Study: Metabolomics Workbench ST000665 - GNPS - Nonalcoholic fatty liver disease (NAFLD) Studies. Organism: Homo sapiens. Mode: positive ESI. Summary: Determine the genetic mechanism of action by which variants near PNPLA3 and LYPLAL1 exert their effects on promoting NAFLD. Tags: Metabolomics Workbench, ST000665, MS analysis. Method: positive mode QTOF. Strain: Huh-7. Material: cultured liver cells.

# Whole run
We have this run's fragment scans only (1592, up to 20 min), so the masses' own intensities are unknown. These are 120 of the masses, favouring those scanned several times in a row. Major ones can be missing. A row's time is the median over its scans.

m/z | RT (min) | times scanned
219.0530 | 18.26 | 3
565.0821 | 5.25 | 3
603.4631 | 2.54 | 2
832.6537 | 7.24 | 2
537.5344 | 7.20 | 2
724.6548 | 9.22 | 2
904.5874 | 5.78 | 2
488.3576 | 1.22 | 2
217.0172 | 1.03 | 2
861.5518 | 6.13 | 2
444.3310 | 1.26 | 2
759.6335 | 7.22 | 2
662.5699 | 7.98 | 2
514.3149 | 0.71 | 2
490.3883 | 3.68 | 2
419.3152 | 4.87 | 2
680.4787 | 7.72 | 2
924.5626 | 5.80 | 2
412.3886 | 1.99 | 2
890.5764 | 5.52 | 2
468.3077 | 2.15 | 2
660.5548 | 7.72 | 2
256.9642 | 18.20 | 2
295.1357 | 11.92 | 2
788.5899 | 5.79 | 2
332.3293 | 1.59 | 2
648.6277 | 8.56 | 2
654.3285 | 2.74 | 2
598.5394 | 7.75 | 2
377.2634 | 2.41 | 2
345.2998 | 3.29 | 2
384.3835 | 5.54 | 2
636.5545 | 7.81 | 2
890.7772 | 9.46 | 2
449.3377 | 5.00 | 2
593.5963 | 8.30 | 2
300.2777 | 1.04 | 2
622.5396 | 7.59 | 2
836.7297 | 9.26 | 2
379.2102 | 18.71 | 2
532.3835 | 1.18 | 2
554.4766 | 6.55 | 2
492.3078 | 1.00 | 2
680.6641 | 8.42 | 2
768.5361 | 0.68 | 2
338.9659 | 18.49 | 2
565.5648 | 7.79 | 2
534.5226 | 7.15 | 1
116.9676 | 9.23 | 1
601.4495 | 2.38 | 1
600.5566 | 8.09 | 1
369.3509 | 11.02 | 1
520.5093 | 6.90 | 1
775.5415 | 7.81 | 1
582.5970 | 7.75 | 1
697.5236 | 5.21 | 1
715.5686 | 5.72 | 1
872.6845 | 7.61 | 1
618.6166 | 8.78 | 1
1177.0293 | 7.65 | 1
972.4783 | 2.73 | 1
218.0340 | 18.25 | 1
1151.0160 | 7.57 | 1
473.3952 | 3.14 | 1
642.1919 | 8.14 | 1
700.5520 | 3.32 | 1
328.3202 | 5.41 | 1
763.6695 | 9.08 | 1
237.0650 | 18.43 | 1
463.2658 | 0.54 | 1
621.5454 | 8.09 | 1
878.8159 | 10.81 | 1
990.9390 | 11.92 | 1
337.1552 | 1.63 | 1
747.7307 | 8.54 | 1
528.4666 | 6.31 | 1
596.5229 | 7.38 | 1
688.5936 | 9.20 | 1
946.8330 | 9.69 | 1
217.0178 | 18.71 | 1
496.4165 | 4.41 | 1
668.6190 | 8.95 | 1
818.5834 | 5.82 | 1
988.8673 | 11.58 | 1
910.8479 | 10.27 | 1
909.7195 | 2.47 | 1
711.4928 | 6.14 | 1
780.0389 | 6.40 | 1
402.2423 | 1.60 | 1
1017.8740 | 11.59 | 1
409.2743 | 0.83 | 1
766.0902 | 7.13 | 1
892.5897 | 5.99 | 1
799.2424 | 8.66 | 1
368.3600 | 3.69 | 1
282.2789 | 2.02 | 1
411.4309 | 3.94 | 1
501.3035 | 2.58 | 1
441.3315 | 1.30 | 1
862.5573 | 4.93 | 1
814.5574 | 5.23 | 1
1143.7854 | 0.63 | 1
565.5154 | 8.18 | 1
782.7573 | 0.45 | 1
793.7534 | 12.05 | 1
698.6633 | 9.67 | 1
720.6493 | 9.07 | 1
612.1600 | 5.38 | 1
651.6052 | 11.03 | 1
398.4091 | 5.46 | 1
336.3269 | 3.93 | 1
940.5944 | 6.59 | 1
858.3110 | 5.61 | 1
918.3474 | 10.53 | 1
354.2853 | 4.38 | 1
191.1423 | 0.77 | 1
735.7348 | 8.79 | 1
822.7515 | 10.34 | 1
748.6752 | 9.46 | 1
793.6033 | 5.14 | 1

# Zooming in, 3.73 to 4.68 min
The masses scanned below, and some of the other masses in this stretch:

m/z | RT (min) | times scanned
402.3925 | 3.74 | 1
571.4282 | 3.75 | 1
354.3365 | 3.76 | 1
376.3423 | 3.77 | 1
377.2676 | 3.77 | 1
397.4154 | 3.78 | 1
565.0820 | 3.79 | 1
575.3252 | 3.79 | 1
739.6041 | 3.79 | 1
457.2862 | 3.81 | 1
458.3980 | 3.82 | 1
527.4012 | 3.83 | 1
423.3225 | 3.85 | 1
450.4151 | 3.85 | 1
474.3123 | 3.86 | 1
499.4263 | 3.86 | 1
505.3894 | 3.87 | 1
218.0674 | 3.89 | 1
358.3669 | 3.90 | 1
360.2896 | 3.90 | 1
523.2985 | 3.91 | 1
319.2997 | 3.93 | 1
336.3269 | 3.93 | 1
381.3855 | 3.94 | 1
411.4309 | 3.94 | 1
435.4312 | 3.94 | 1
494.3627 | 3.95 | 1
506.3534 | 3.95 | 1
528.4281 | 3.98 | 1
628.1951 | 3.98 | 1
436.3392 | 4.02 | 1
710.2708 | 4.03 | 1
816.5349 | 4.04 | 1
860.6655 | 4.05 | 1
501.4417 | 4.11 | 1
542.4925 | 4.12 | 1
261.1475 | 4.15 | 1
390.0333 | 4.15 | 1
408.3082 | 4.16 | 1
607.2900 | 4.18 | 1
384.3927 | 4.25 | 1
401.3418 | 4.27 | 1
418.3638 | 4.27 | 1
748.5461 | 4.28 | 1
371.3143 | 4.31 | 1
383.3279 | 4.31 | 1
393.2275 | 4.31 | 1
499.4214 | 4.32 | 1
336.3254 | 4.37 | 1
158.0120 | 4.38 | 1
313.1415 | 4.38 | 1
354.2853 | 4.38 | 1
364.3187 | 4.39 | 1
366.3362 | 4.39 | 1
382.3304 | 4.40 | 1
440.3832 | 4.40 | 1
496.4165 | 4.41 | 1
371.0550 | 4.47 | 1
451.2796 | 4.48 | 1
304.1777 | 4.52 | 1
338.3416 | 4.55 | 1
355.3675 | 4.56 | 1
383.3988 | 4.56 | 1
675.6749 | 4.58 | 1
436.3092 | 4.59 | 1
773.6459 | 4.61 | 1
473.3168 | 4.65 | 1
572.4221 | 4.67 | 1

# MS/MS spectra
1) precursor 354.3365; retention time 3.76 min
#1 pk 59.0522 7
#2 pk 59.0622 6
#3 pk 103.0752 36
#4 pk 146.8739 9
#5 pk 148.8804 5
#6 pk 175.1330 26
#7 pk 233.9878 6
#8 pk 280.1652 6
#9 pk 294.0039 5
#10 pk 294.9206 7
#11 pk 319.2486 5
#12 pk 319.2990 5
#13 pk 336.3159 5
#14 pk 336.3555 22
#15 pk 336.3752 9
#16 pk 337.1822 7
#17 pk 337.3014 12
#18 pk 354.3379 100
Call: No annotation.

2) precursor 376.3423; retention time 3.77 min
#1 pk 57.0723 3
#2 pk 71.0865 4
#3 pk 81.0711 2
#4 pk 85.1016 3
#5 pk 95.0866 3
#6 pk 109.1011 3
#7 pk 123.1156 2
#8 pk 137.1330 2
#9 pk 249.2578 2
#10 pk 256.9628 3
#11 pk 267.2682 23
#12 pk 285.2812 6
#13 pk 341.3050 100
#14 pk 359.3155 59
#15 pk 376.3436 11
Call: Likely formula C21H42O4 ([M+NH4]+, ion C21H46NO4+). Likely class: Glycerolipids.
Annotated peaks:
267.2682 = C18H35O+
341.3050 = C21H41O3+ (H2O + NH3 lost)
359.3155 = C21H43O4+ (NH3 lost)
376.3436 = C21H46NO4+ precursor

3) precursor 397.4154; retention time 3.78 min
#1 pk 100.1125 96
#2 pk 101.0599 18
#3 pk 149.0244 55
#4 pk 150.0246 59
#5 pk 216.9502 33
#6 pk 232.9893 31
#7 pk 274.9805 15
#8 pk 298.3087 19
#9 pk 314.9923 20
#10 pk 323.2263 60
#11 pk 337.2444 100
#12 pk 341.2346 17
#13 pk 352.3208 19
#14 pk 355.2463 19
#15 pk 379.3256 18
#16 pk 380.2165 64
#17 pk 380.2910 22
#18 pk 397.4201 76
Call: Ion formula probably C25H53N2O+. This scan alone may not settle the call.

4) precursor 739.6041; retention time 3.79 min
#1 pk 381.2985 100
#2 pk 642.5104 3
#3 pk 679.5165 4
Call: Elutes with scan 2, and the two masses fit one molecule, C21H42O4, as [M+NH4]+ there and [2M+Na]+ here. Probably MG 18:0, C21H42O4, as [2M+Na]+. Another ion of the same compound would help confirm this.

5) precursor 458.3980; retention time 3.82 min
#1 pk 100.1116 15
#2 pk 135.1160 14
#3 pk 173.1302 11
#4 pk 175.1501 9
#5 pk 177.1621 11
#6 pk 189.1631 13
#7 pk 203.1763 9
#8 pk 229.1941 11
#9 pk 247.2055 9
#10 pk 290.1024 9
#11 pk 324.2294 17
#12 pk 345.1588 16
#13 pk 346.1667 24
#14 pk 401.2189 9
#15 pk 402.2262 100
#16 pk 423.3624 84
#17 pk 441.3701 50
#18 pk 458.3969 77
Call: Ion formula probably C30H52NO2+. This scan alone may not settle the call.
Annotated peaks:
100.1116 = C6H14N+
135.1160 = C10H15+
189.1631 = C14H21+
229.1941 = C17H25+
247.2055 = C17H27O+
423.3624 = C30H47O+ (H2O + NH3 lost)
441.3701 = C30H49O2+ (NH3 lost)
458.3969 = C30H52NO2+ precursor

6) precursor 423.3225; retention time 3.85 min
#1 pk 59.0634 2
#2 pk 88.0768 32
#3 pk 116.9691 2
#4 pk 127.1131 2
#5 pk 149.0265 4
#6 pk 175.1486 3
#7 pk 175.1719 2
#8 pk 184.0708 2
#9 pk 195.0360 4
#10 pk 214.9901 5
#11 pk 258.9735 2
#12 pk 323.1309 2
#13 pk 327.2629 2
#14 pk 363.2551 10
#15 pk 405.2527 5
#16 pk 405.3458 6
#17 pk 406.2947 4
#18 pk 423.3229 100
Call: Ion formula C27H44NaO2+; adduct and structure open. Another ion of the same compound would help confirm this.

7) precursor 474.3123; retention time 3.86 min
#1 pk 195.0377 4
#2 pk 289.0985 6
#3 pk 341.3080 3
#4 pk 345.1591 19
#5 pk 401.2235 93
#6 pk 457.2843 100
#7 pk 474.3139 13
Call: Ranked ion formulas (unconfirmed): C30H40N3O2+, score 0.20.

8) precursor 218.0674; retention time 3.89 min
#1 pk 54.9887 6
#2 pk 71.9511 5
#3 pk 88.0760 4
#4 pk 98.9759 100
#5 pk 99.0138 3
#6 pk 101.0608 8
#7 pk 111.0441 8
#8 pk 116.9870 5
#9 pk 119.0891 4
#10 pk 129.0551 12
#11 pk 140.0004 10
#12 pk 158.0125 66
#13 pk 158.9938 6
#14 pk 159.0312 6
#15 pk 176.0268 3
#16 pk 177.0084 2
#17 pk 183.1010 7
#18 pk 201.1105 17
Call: Probably not a sample metabolite as such: calcium adduct ion, CaC7H16NO4+.

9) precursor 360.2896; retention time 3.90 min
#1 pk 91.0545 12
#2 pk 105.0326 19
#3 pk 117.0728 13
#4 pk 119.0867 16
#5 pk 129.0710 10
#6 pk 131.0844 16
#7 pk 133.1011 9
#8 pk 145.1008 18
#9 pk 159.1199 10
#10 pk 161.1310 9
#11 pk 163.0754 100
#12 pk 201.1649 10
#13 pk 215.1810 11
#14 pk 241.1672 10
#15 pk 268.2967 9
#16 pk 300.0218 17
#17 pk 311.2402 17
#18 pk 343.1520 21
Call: Ion formula probably C23H38NO2+. This scan alone may not settle the call.
Annotated peaks:
91.0545 = C7H7+
105.0326 = C7H5O+
119.0867 = C9H11+
129.0710 = C10H9+
133.1011 = C10H13+
145.1008 = C11H13+
163.0754 = C10H11O2+
201.1649 = C15H21+
215.1810 = C16H23+

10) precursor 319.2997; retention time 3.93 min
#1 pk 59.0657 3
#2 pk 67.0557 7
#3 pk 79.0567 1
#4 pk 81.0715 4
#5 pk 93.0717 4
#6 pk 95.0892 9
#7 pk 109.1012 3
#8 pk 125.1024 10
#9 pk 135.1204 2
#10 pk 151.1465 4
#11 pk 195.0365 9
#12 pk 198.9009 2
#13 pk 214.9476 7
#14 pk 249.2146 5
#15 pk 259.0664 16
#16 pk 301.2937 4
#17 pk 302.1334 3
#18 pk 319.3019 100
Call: Ion formula probably C22H39O+. This scan alone may not settle the call.

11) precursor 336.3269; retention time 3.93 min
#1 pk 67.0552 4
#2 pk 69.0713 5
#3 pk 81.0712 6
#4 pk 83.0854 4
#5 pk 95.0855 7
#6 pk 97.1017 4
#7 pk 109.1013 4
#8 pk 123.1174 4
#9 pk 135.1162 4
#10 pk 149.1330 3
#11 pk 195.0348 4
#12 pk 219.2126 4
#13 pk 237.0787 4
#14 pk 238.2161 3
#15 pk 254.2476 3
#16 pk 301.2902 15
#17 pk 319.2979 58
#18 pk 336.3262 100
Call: Ion formula C22H42NO+; adduct and structure open.
Annotated peaks:
67.0552 = C5H7+
83.0854 = C6H11+
95.0855 = C7H11+
97.1017 = C7H13+
109.1013 = C8H13+
123.1174 = C9H15+
135.1162 = C10H15+
149.1330 = C11H17+
238.2161 = C15H28NO+ (C7H14 lost)
254.2476 = C16H32NO+ (C6H10 lost)
301.2902 = C22H37+ (H2O + NH3 lost)
319.2979 = C22H39O+ (NH3 lost)
336.3262 = C22H42NO+ precursor

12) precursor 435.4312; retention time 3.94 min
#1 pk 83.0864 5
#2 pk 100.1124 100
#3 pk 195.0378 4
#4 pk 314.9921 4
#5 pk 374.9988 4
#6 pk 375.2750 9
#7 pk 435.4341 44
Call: Likely formula C28H54N2O ([M+H]+, ion C28H55N2O+).
Annotated peaks:
83.0864 = C6H11+
100.1124 = C6H14N+
435.4341 = C28H55N2O+ precursor

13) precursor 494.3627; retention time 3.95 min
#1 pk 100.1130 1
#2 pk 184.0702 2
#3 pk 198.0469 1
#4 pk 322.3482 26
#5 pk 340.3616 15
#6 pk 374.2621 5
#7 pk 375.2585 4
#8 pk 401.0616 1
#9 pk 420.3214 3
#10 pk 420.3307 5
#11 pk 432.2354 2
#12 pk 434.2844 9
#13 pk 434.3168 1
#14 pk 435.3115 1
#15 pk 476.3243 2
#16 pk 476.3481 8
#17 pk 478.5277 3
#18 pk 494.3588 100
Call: Probably LPE O-20:1, C25H52NO6P, as [M+H]+.

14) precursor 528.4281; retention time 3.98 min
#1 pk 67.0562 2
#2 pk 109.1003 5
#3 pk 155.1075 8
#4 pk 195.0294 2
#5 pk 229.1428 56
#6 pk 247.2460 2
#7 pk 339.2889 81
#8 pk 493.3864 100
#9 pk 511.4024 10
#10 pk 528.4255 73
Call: Likely formula C30H54O6 ([M+NH4]+, ion C30H58NO6+). Likely class: Glycerolipids.
Annotated peaks:
109.1003 = C8H13+
155.1075 = C9H15O2+
229.1428 = C12H21O4+
339.2889 = C21H39O3+
493.3864 = C30H53O5+ (H2O + NH3 lost)
511.4024 = C30H55O6+ (NH3 lost)
528.4255 = C30H58NO6+ precursor

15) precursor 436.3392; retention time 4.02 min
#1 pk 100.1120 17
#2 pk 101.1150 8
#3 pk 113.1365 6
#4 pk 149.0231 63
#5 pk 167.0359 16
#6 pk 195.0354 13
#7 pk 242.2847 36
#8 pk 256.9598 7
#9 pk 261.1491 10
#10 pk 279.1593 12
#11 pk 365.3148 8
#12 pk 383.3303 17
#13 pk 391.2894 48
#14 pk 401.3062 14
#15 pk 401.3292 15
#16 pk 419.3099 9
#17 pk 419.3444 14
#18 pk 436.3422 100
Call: Ion formula probably C26H46NO4+. Likely class: Benzene and substituted derivatives.
Annotated peaks:
149.0231 = C8H5O3+
242.2847 = C16H36N+
279.1593 = C16H23O4+
401.3062 = C26H41O3+ (H2O + NH3 lost)
401.3292 = C26H43NO2+•
436.3422 = C26H46NO4+ precursor

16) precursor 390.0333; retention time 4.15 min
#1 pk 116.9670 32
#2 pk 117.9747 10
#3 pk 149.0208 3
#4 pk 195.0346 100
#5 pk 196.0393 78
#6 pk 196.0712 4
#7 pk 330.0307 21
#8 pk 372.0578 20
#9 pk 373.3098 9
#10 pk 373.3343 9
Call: Unassigned.

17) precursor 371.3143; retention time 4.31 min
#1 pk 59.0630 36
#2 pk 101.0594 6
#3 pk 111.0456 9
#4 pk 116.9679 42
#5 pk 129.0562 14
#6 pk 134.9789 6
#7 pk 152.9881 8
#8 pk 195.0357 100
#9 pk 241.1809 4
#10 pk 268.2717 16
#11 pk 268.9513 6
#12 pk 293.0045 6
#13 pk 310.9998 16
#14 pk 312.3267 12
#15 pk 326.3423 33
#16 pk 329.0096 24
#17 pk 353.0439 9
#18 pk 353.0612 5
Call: Ion formula C22H43O4+; adduct and structure open. This scan alone may not settle the call. Much of the strong signal is not assigned to this ion.

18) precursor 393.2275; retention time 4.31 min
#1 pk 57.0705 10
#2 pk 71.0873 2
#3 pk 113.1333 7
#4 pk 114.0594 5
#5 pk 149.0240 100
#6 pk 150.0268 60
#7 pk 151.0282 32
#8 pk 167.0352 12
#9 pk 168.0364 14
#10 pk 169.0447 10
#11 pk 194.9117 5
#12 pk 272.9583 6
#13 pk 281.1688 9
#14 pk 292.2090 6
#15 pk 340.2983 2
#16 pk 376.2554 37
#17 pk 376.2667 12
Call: By mass alone: 113.1333 C8H17+, 57.0705 C4H9+.

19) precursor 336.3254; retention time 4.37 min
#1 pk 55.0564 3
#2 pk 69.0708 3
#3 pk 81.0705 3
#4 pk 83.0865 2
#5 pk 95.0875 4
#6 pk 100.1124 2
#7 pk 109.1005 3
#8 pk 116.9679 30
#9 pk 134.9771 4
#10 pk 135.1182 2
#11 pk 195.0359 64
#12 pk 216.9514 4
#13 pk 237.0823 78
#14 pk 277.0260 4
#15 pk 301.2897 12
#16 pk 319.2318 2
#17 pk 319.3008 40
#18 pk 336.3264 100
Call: Ion formula probably C22H42NO+.

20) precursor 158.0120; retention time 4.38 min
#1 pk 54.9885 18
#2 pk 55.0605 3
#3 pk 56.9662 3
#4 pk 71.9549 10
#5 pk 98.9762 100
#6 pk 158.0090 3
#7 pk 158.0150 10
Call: Likely inorganic or metal-containing ion.

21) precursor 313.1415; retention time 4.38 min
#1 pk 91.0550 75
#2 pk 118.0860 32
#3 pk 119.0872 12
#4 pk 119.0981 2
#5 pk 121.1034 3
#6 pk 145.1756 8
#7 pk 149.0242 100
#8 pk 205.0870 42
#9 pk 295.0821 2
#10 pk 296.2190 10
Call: Likely Benzyl butyl phthalate, CCCCOC(=O)c1ccccc1C(=O)OCc1ccccc1 or a close isomer (C19H20O4, [M+H]+). Likely class: Benzene and substituted derivatives.
Candidates for C19H20O4 [M+H]+, with the chance of each:
Benzyl butyl phthalate, CCCCOC(=O)c1ccccc1C(=O)OCc1ccccc1 (43%)
other (57%)
Annotated peaks:
91.0550 = C7H7+
149.0242 = C8H5O3+
205.0870 = C12H13O3+

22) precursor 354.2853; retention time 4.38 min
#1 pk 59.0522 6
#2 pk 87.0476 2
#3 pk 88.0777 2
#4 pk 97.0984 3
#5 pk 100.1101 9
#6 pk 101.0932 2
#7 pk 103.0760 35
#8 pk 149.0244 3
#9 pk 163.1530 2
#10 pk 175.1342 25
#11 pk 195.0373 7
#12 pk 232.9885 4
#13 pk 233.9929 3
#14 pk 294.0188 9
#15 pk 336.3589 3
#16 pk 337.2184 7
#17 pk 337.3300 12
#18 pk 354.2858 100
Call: Ion formula probably C17H40NO6+. This scan alone may not settle the call.

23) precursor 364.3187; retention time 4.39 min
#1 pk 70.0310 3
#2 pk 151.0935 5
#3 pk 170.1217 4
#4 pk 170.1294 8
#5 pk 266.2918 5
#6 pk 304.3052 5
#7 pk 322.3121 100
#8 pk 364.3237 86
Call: Ion formula C23H42NO2+; adduct and structure open.
Annotated peaks:
322.3121 = C21H40NO+ (C2H2O lost)
364.3237 = C23H42NO2+ precursor

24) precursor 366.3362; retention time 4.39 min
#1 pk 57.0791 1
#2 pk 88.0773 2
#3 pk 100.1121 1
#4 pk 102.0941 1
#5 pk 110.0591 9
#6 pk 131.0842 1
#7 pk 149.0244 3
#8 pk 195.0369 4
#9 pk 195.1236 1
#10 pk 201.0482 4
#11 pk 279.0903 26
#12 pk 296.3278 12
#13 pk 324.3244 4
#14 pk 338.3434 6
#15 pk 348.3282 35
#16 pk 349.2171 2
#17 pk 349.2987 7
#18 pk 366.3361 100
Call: Losses from the precursor: H2O to 348.3282, CO to 338.3434.

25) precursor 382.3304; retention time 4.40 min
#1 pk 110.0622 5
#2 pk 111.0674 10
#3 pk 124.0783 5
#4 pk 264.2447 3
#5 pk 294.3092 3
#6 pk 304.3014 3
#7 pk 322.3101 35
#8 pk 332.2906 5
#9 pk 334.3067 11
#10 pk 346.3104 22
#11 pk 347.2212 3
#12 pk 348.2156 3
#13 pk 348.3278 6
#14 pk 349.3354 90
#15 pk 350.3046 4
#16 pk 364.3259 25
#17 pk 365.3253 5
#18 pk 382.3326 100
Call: Likely formula C23H43NO3 ([M+H]+, ion C23H44NO3+).

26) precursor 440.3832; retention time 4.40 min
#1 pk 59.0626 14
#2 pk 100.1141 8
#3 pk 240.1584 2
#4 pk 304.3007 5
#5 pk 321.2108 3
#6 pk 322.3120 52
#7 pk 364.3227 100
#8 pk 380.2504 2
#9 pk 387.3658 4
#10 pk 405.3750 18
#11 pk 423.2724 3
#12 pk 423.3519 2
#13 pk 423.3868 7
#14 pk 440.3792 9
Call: Ranked ion formulas (unconfirmed): C25H50N3O3+, score 0.22.

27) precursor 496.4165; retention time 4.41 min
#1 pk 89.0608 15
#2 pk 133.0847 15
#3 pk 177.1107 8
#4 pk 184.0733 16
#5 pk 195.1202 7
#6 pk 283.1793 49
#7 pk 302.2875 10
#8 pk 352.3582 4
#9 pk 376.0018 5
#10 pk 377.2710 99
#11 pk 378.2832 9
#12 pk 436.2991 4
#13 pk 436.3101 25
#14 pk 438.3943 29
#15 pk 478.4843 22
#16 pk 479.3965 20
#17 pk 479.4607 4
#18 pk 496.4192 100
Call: Ion formula probably C26H58NO7+. This spectrum alone may not be enough to confirm it.

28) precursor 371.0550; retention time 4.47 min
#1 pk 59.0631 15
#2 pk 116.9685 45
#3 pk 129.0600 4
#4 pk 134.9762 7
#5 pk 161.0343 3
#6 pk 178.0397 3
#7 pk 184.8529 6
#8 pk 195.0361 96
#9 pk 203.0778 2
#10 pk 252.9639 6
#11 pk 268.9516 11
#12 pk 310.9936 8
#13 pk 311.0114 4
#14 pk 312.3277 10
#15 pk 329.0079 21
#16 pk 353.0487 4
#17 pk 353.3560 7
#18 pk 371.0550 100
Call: Likely metal adduct ion.

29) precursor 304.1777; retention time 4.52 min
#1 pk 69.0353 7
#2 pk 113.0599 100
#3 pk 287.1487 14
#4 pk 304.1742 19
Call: Unassigned.

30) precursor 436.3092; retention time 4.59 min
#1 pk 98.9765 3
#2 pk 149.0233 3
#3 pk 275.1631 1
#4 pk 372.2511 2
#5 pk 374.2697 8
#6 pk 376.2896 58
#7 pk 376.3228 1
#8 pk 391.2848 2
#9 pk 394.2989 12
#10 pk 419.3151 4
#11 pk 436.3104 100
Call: Losses from the precursor: C2H2O to 394.2989, C2H4O2 to 376.2896.

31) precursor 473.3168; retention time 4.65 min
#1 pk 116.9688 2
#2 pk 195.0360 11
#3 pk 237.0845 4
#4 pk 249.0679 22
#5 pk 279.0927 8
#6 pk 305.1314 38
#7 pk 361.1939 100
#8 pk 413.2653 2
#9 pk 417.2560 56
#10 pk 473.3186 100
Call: Likely formula C29H45O3P ([M+H]+, ion C29H46O3P+). Likely class: Benzene and substituted derivatives.
Candidates for C29H45O3P [M+H]+, with the chance of each:
bis(2,4-ditert-butylphenyl) methyl phosphite, COP(Oc1ccc(C(C)(C)C)cc1C(C)(C)C)Oc1ccc(C(C)(C)C)cc1C(C)(C)C (23%)
CC(C)(C)c1ccc(OP(C)(=O)Oc2ccc(C(C)(C)C)cc2C(C)(C)C)c(C(C)(C)C)c1 (21%)
other (56%)
Annotated peaks:
249.0679 = C13H14O3P+
305.1314 = C17H22O3P+
361.1939 = C21H30O3P+
417.2560 = C25H38O3P+ (C4H8 lost)
473.3186 = C29H46O3P+ precursor

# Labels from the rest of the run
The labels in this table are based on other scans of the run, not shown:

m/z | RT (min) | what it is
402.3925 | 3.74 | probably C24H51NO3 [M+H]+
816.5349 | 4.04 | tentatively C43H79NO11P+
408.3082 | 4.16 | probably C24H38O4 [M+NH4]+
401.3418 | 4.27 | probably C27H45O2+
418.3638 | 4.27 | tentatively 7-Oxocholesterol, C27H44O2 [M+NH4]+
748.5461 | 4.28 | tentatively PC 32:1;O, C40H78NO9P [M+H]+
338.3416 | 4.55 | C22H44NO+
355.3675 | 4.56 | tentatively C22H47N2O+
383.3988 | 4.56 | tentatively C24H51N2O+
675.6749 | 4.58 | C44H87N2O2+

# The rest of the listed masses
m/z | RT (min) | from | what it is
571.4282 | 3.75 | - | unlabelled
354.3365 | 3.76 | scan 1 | unlabelled
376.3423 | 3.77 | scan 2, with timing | probably [M+NH4]+ of the molecule that gives 739.6041 (likely MG 18:0)
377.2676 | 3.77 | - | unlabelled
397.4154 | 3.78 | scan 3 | tentatively C25H53N2O+
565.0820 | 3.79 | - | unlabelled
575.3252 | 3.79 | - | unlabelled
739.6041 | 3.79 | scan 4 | likely MG 18:0, C21H42O4 [2M+Na]+
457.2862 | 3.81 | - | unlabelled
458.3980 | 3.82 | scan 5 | tentatively C30H52NO2+
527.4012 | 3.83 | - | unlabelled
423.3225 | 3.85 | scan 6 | probably C27H44NaO2+
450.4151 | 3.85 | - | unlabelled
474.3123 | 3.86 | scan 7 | unlabelled
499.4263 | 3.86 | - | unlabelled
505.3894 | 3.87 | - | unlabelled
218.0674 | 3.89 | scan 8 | probably a calcium adduct ion
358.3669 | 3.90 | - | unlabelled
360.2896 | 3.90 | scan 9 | tentatively C23H38NO2+
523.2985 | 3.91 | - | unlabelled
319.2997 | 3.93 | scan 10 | tentatively C22H39O+
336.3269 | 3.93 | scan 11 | C22H42NO+
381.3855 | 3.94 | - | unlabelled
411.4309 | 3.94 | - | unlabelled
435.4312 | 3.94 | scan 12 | probably C28H54N2O [M+H]+
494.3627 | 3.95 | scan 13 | likely LPE O-20:1, C25H52NO6P [M+H]+
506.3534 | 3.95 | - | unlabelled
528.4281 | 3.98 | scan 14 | probably C30H54O6 [M+NH4]+
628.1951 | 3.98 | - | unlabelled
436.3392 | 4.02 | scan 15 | tentatively C26H46NO4+
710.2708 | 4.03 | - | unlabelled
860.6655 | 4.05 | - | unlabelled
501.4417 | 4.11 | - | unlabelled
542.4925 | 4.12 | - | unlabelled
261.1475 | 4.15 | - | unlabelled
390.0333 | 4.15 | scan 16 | unlabelled
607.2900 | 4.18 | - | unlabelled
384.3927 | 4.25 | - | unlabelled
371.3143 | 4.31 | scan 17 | probably C22H43O4+ (the spectrum may be mixed)
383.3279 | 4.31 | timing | probably [M+H-H2O]+ of the molecule that gives 418.3638 (tentatively 7-Oxocholesterol)
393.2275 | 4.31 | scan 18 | unlabelled
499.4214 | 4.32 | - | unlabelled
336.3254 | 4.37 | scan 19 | tentatively C22H42NO+
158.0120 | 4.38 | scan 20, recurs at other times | probably an inorganic or metal-containing ion (perhaps background, or a peak's tail)
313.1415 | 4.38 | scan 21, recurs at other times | likely Benzyl butyl phthalate or an isomer, C19H20O4 [M+H]+, usually a lab contaminant (perhaps background, or a peak's tail)
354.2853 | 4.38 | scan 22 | tentatively C17H40NO6+
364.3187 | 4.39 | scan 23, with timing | probably [M+H-H2O]+ of the molecule that gives 382.3304 (C23H43NO3)
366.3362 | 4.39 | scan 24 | unlabelled
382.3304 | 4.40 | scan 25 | probably C23H43NO3 [M+H]+
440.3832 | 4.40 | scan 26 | unlabelled
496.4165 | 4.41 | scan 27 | tentatively C26H58NO7+
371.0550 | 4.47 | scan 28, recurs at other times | probably a metal adduct ion (perhaps background, or a peak's tail)
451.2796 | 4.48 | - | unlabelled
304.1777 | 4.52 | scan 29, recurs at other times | unlabelled (perhaps background, or a peak's tail)
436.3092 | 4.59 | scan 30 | unlabelled
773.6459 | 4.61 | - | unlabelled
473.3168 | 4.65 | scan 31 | probably C29H45O3P [M+H]+
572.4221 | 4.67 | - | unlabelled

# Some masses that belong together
- At 3.79 min, 2 masses probably come from one molecule, likely MG 18:0 (C21H42O4): 739.6041 [2M+Na]+ and 376.3423 [M+NH4]+.
- At 4.27 min, 2 masses probably come from one molecule, tentatively 7-Oxocholesterol (C27H44O2): 418.3638 [M+NH4]+ and 383.3279 [M+H-H2O]+.
- At 4.40 min, 2 masses probably come from one molecule, C23H43NO3: 382.3304 [M+H]+ and 364.3187 [M+H-H2O]+.